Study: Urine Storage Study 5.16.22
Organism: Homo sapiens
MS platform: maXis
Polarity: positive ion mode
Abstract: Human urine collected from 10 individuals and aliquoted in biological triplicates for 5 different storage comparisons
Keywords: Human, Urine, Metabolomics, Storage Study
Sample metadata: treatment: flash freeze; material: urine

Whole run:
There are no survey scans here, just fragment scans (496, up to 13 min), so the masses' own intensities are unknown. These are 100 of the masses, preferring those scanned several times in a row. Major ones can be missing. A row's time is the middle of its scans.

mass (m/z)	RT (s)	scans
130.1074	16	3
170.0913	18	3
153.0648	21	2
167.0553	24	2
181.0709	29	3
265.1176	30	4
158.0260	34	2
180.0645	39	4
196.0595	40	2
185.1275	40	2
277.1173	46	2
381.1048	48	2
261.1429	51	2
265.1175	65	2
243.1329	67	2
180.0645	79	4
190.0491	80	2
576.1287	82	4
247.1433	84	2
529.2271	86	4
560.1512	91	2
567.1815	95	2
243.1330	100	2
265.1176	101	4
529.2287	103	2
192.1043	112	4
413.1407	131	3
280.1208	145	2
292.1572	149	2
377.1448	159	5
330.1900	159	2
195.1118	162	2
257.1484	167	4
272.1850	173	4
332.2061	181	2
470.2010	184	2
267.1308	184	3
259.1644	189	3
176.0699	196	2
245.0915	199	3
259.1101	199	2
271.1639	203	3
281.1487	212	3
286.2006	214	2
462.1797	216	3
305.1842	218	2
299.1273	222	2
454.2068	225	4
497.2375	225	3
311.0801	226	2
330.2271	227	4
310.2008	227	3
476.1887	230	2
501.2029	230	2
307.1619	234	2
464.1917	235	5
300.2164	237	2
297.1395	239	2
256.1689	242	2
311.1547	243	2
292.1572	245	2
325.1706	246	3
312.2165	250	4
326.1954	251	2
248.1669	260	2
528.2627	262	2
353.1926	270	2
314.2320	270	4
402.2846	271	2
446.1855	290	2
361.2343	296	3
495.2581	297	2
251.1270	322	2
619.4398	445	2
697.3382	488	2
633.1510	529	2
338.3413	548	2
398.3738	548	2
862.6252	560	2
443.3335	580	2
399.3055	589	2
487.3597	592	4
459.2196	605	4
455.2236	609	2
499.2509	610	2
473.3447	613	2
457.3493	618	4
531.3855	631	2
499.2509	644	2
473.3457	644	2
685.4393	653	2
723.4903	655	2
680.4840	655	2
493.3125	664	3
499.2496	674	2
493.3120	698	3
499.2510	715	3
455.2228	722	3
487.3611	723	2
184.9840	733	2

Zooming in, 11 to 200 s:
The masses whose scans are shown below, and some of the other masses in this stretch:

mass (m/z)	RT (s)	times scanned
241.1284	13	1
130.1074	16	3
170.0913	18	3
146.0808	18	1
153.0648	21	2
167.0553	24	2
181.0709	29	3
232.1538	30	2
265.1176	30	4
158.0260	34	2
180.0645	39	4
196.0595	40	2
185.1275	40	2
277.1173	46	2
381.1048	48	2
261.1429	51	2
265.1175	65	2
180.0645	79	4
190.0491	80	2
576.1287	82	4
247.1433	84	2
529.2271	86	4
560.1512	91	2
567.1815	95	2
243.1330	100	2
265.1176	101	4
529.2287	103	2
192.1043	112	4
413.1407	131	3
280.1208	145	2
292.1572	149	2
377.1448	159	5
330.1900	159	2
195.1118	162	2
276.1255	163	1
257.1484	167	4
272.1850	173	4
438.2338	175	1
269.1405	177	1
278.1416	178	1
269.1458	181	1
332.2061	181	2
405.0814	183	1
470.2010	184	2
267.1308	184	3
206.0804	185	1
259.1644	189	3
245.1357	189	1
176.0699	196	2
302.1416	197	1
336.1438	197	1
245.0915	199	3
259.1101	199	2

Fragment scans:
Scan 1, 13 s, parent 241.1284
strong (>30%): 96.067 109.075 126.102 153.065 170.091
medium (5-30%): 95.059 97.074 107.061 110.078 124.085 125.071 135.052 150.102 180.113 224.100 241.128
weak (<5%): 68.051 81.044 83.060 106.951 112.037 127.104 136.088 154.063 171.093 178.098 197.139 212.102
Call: Level 2: Anserine | C10H16N4O3 | [M+H]+ | n1(C)cncc1CC(NC(=O)CCN)C(=O)O. Belongs to Peptidomimetics.
Annotated peaks:
- 81.044 C4H5N2+
- 83.060 C4H7N2+
- 95.059 C5H7N2+
- 97.074 C5H9N2+
- 109.075 C6H9N2+
- 124.085 C6H10N3+
- 126.102 C6H12N3+
- 150.102 C8H12N3+ loss of C2H5NO3
- 153.065 C7H9N2O2+ loss of C3H8N2O
- 170.091 C7H12N3O2+ loss of C3H5NO
- 212.102 C9H14N3O3+ loss of CH3N
- 224.100 C10H14N3O3+ loss of NH3
- 241.128 precursor

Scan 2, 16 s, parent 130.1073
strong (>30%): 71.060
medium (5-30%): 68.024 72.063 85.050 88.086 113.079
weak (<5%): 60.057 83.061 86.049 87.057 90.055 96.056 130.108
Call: Ion C4H12N5+, likely [M+H]+ of C4H11N5; structure open. (p = 1.00). Class: Organonitrogen compounds.
Annotated peaks:
- 71.060 C3H7N2+ loss of CH5N3
- 88.086 C3H10N3+ loss of CH2N2
- 130.108 precursor

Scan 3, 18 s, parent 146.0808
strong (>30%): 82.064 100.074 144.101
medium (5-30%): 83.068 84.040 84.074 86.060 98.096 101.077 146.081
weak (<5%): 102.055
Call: Ion C6H12NO3+, likely [M+H]+ of C6H11NO3; structure open. (p = 0.93). Class: Carboxylic acids and derivatives.
Chance of each structure for C6H11NO3 [M+H]+:
- 0.30 CN1CC(O)CC1C(=O)O
- 0.09 O=C(O)C1CCC(O)CN1
- 0.61 not listed
Annotated peaks:
- 82.064 C5H8N+ loss of CH2O2 + H2O
- 86.060 C4H8NO+ loss of C2H4O2
- 100.074 C5H10NO+ loss of CH2O2
- 102.055 C4H8NO2+ loss of C2H4O
- 146.081 precursor

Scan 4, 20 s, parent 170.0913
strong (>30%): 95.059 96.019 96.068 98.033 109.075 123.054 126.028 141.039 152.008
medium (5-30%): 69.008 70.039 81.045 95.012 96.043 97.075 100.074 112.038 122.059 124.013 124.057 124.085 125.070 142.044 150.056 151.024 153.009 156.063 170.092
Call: Ion C7H12N3O2+, likely [M+H]+ of C7H11N3O2; structure open. (p = 0.96).
Chance of each structure for C7H11N3O2 [M+H]+:
- 0.23 3-methylhistidine, Cn1cncc1CC(N)C(=O)O
- 0.06 1-Methyl-L-histidine, Cn1cnc(CC(N)C(=O)O)c1
- 0.71 not listed
Annotated peaks:
- 69.008 C2HN2O+
- 81.045 C4H5N2+ loss of C3H7NO2
- 95.012 C5H3O2+ loss of C2H9N3
- 95.059 C5H7N2+ loss of C2H5NO2
- 96.019 C3H2N3O+ loss of C4H10O
- 96.043 C5H6NO+ loss of C2H6N2O
- 97.075 C5H9N2+ loss of C2H3NO2
- 98.033 C3H4N3O+ loss of C4H8O
- 100.074 C5H10NO+ loss of C2H2N2O
- 109.075 C6H9N2+ loss of CH3NO2
- 112.038 C5H6NO2+ loss of C2H6N2
- 123.054 C6H7N2O+ loss of CH5NO
- 124.085 C6H10N3+ loss of CH2O2
- 125.070 C6H9N2O+ loss of CH3NO
- 126.028 C4H4N3O2+ loss of C3H8
- 170.092 precursor

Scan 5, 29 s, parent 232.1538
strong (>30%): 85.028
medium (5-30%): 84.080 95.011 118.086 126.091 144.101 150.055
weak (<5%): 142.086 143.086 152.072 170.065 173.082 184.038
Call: Ion formula C11H22NO4+; adduct and structure open. (p = 1.00). Class: Fatty Acyls.
Annotated peaks:
- 84.080 C5H10N+
- 85.028 C4H5O2+
- 118.086 C5H12NO2+
- 126.091 C7H12NO+
- 144.101 C7H14NO2+ loss of C4H8O2

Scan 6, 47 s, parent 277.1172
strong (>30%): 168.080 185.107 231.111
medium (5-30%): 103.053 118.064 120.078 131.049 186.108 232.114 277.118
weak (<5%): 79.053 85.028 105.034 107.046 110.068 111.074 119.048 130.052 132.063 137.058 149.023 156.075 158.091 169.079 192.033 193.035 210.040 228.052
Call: Ion C14H17N2O4+, likely [M+H]+ of C14H16N2O4; structure open. (p = 0.96). Class: Carboxylic acids and derivatives.
Chance of each structure for C14H16N2O4 [M+H]+:
- 0.16 N#CCCC(NC(Cc1ccccc1)C(=O)O)C(=O)O (in silico)
- 0.84 not listed
Annotated peaks:
- 79.053 C6H7+
- 85.028 C4H5O2+
- 103.053 C8H7+
- 118.064 C8H8N+
- 131.049 C9H7O+
- 168.080 C12H10N+
- 185.107 C12H13N2+ loss of C2H4O4
- 231.111 C13H15N2O2+ loss of CH2O2
- 277.118 precursor

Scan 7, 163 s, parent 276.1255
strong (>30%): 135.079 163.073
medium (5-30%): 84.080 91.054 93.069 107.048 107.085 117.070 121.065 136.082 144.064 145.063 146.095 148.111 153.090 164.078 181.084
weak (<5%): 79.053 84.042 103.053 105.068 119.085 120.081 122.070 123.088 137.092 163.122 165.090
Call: Tentative composition C12H22NO4S+. (p = 0.66).
Annotated peaks:
- 91.054 C7H7+
- 93.069 C7H9+
- 107.048 C7H7O+
- 107.085 C8H11+
- 117.070 C9H9+
- 121.065 C8H9O+
- 135.079 C9H11O+
- 145.063 C10H9O+
- 153.090 C9H13O2+
- 163.073 C10H11O2+
- 181.084 C10H13O3+

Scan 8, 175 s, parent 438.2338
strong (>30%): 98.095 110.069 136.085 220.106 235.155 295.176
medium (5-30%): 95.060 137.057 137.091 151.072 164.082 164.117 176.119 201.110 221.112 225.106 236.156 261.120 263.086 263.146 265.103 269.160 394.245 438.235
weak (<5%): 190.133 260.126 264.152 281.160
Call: Precursor loses C8H13NO5 to 235.155. Low-mass fragments fit 136.085 C7H10N3+, 110.069 C5H8N3+, 98.095 C6H12N+, 95.060 C5H7N2+. No confident formula. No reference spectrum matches.

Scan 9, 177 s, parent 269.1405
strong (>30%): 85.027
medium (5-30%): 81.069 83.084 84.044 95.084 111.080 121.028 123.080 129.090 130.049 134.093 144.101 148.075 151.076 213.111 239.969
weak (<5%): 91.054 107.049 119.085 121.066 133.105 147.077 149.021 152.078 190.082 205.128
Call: Low-mass fragments fit 123.080 C8H11O+, 84.044 C4H6NO+, 83.084 C6H11+, 81.069 C6H9+. No confident formula. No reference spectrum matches.

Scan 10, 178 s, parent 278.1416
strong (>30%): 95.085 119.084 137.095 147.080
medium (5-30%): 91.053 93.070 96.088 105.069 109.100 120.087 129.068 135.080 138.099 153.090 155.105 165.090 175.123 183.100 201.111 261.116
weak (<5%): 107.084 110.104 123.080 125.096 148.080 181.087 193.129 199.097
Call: Ion C12H24NO4S+, likely [M+NH4]+ of C12H20O4S; structure open. (p = 0.74).
Annotated peaks:
- 91.053 C7H7+
- 93.070 C7H9+
- 95.085 C7H11+
- 105.069 C8H9+
- 109.100 C8H13+
- 119.084 C9H11+
- 129.068 C10H9+
- 135.080 C9H11O+
- 137.095 C9H13O+
- 147.080 C10H11O+
- 153.090 C9H13O2+
- 155.105 C9H15O2+
- 165.090 C10H13O2+
- 183.100 C10H15O3+
- 201.111 C10H17O4+ loss of C2H7NS

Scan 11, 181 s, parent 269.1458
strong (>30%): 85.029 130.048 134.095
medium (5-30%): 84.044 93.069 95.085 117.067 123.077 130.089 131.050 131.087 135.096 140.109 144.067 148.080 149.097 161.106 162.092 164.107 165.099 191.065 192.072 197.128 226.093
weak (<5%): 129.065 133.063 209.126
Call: Ion C13H21N2O4+, likely [M+H]+ of C13H20N2O4; structure open. (p = 0.71).
Annotated peaks:
- 84.044 C4H6NO+
- 85.029 C4H5O2+
- 93.069 C7H9+
- 95.085 C7H11+
- 129.065 C5H9N2O2+
- 130.048 C5H8NO3+
- 133.063 C9H9O+
- 134.095 C9H12N+
- 161.106 C10H13N2+
- 164.107 C10H14NO+
- 197.128 C10H17N2O2+ loss of C3H4O2
- 209.126 C11H17N2O2+ loss of C2H4O2

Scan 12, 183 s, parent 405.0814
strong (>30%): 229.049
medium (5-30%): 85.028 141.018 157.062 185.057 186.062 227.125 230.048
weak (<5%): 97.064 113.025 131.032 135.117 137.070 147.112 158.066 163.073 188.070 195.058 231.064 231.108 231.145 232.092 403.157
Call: Precursor loses C6H8O6 to 229.049. Low-mass fragments fit 141.018 C6H5O4+, 85.028 C4H5O2+. No confident formula. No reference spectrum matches.

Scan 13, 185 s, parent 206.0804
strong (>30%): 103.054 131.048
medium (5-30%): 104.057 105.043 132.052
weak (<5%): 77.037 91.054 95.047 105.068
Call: Ion formula C11H12NO3+; adduct and structure open. (p = 0.92). Class: Cinnamic acids and derivatives.
Annotated peaks:
- 103.054 C8H7+
- 131.048 C9H7O+ loss of C2H5NO2

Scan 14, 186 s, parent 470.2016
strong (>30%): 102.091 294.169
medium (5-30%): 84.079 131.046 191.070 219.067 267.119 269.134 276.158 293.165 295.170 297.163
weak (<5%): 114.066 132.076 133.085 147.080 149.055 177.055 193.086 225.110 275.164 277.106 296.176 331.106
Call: Tentative composition C22H32NO10+. (p = 0.66).
Annotated peaks:
- 84.079 C5H10N+
- 102.091 C5H12NO+
- 191.070 C11H11O3+
- 269.134 C14H21O5+
- 276.158 C16H22NO3+
- 277.106 C15H17O5+
- 294.169 C16H24NO4+

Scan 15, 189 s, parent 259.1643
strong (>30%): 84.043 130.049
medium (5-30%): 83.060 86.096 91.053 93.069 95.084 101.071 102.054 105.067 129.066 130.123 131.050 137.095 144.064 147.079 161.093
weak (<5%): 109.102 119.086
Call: [M+H]+ of C12H22N2O4; a weak lead is 4-methylhexanoylglutamine, CCC(C)CCC(=O)NC(CCC(N)=O)C(=O)O or something close to it. (p = 0.52). Class: Carboxylic acids and derivatives.
Annotated peaks:
- 83.060 C4H7N2+
- 84.043 C4H6NO+
- 86.096 C5H12N+
- 91.053 C7H7+
- 93.069 C7H9+
- 95.084 C7H11+
- 101.071 C4H9N2O+
- 102.054 C4H8NO2+
- 129.066 C5H9N2O2+
- 130.049 C5H8NO3+
- 137.095 C9H13O+
- 144.064 C6H10NO3+
- 147.079 C10H11O+

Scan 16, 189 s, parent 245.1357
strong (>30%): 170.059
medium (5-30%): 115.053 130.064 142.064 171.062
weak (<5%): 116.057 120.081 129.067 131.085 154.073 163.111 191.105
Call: Low-mass fragments fit 115.053 C9H7+. No confident formula. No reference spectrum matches.

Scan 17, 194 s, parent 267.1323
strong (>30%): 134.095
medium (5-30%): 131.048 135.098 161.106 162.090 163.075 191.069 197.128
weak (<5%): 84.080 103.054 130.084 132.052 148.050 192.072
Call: Tentative composition C13H19N2O4+. The call may need more than this one scan. (p = 0.59).
Chance of each structure for C13H18N2O4 [M+H]+:
- 0.11 COC(=O)c1cc(NC(CC(C)C)C(=O)O)ccn1
- 0.09 COC(=O)c1ccc(NC(CC(C)C)C(=O)O)cn1 (in silico)
- 0.80 not listed
Annotated peaks:
- 84.080 C5H10N+
- 131.048 C9H7O+
- 134.095 C9H12N+
- 161.106 C10H13N2+
- 162.090 C10H12NO+
- 163.075 C10H11O2+
- 191.069 C11H11O3+ loss of C2H8N2O

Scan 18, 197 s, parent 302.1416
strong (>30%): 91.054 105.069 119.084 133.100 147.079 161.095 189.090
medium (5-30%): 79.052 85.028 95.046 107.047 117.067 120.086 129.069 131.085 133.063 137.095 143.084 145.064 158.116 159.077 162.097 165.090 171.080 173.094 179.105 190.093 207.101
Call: Ion C14H24NO4S+, likely [M+NH4]+ of C14H20O4S; structure open. (p = 0.87).
Annotated peaks:
- 85.028 C4H5O2+
- 91.054 C7H7+
- 105.069 C8H9+
- 107.047 C7H7O+
- 119.084 C9H11+
- 129.069 C10H9+
- 131.085 C10H11+
- 133.063 C9H9O+
- 133.100 C10H13+
- 137.095 C9H13O+
- 143.084 C11H11+
- 145.064 C10H9O+
- 147.079 C10H11O+
- 158.116 C8H16NO2+
- 161.095 C11H13O+
- 165.090 C10H13O2+
- 171.080 C12H11O+
- 173.094 C12H13O+
- 179.105 C11H15O2+
- 189.090 C12H13O2+
- 207.101 C12H15O3+

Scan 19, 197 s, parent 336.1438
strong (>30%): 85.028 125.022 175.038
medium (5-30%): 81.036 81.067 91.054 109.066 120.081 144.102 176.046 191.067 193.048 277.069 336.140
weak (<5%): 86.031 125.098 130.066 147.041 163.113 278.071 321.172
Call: Ion formula C17H22NO6+; adduct and structure open. (p = 0.94).
Annotated peaks:
- 85.028 C4H5O2+
- 91.054 C7H7+
- 125.022 C6H5O3+
- 175.038 C10H7O3+
- 193.048 C10H9O4+
- 277.069 C14H13O6+ loss of C3H9N
- 336.140 precursor

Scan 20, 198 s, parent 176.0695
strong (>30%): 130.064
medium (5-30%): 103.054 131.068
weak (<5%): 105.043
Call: Likely Indole-3-acetic acid, O=C(O)Cc1c[nH]c2ccccc12 (C10H9NO2, [M+H]+). (p = 0.71). Class: Indoles and derivatives.
Chance of each structure for C10H9NO2 [M+H]+:
- 0.71 Indole-3-acetic acid, O=C(O)Cc1c[nH]c2ccccc12
- 0.29 not listed
Annotated peaks:
- 103.054 C8H7+ loss of C2H3NO2
- 130.064 C9H8N+ indolylmethyl (quinolinium)

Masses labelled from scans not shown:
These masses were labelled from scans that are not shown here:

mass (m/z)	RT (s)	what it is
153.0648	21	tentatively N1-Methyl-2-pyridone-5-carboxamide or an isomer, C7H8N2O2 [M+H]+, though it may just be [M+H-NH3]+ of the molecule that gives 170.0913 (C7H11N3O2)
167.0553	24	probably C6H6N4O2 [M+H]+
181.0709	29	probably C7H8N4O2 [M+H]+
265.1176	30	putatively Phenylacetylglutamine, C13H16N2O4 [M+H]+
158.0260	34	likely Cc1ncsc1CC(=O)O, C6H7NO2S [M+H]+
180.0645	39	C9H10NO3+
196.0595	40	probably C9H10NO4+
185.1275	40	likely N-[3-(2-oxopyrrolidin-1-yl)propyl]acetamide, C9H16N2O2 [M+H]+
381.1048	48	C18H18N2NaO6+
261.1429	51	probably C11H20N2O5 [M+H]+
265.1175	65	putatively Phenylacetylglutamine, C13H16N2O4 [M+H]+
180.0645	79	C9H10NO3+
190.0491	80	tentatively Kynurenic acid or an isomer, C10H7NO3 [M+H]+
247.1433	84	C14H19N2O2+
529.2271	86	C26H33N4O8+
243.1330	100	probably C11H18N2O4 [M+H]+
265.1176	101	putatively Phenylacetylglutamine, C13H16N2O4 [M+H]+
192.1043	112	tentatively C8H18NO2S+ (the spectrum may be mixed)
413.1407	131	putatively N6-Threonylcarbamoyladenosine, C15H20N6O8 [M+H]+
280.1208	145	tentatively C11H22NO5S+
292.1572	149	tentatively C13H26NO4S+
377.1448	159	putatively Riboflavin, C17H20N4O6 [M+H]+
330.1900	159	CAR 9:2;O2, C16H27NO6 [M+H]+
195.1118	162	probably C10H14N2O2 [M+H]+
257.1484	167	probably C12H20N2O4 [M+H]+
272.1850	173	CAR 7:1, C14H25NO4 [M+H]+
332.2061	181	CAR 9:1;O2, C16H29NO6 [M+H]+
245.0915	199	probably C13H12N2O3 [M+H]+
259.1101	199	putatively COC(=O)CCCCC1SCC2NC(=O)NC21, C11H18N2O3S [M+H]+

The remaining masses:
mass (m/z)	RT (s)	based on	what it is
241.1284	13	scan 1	putatively Anserine, C10H16N4O3 [M+H]+
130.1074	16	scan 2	probably C4H11N5 [M+H]+
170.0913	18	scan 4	probably C7H11N3O2 [M+H]+
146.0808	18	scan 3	probably C6H11NO3 [M+H]+
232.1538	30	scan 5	C11H22NO4+
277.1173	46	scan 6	probably C14H16N2O4 [M+H]+
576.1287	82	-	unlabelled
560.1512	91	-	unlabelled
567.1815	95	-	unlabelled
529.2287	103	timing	probably [2M+H]+ of the molecule that gives 265.1176 (putatively Phenylacetylglutamine)
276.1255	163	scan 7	tentatively C12H22NO4S+
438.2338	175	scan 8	unlabelled
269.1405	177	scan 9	unlabelled
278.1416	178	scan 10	probably C12H20O4S [M+NH4]+
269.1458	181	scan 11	probably C13H20N2O4 [M+H]+
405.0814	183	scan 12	unlabelled
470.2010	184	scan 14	tentatively C22H32NO10+
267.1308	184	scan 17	tentatively C13H19N2O4+
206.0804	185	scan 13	C11H12NO3+
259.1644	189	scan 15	tentatively 4-methylhexanoylglutamine or an isomer, C12H22N2O4 [M+H]+
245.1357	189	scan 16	unlabelled
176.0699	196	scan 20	likely Indole-3-acetic acid, C10H9NO2 [M+H]+
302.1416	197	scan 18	probably C14H20O4S [M+NH4]+
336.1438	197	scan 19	C17H22NO6+

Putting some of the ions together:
- At 101 s, 2 masses probably come from one molecule, putatively Phenylacetylglutamine (C13H16N2O4): 265.1176 [M+H]+ and 529.2287 [2M+H]+.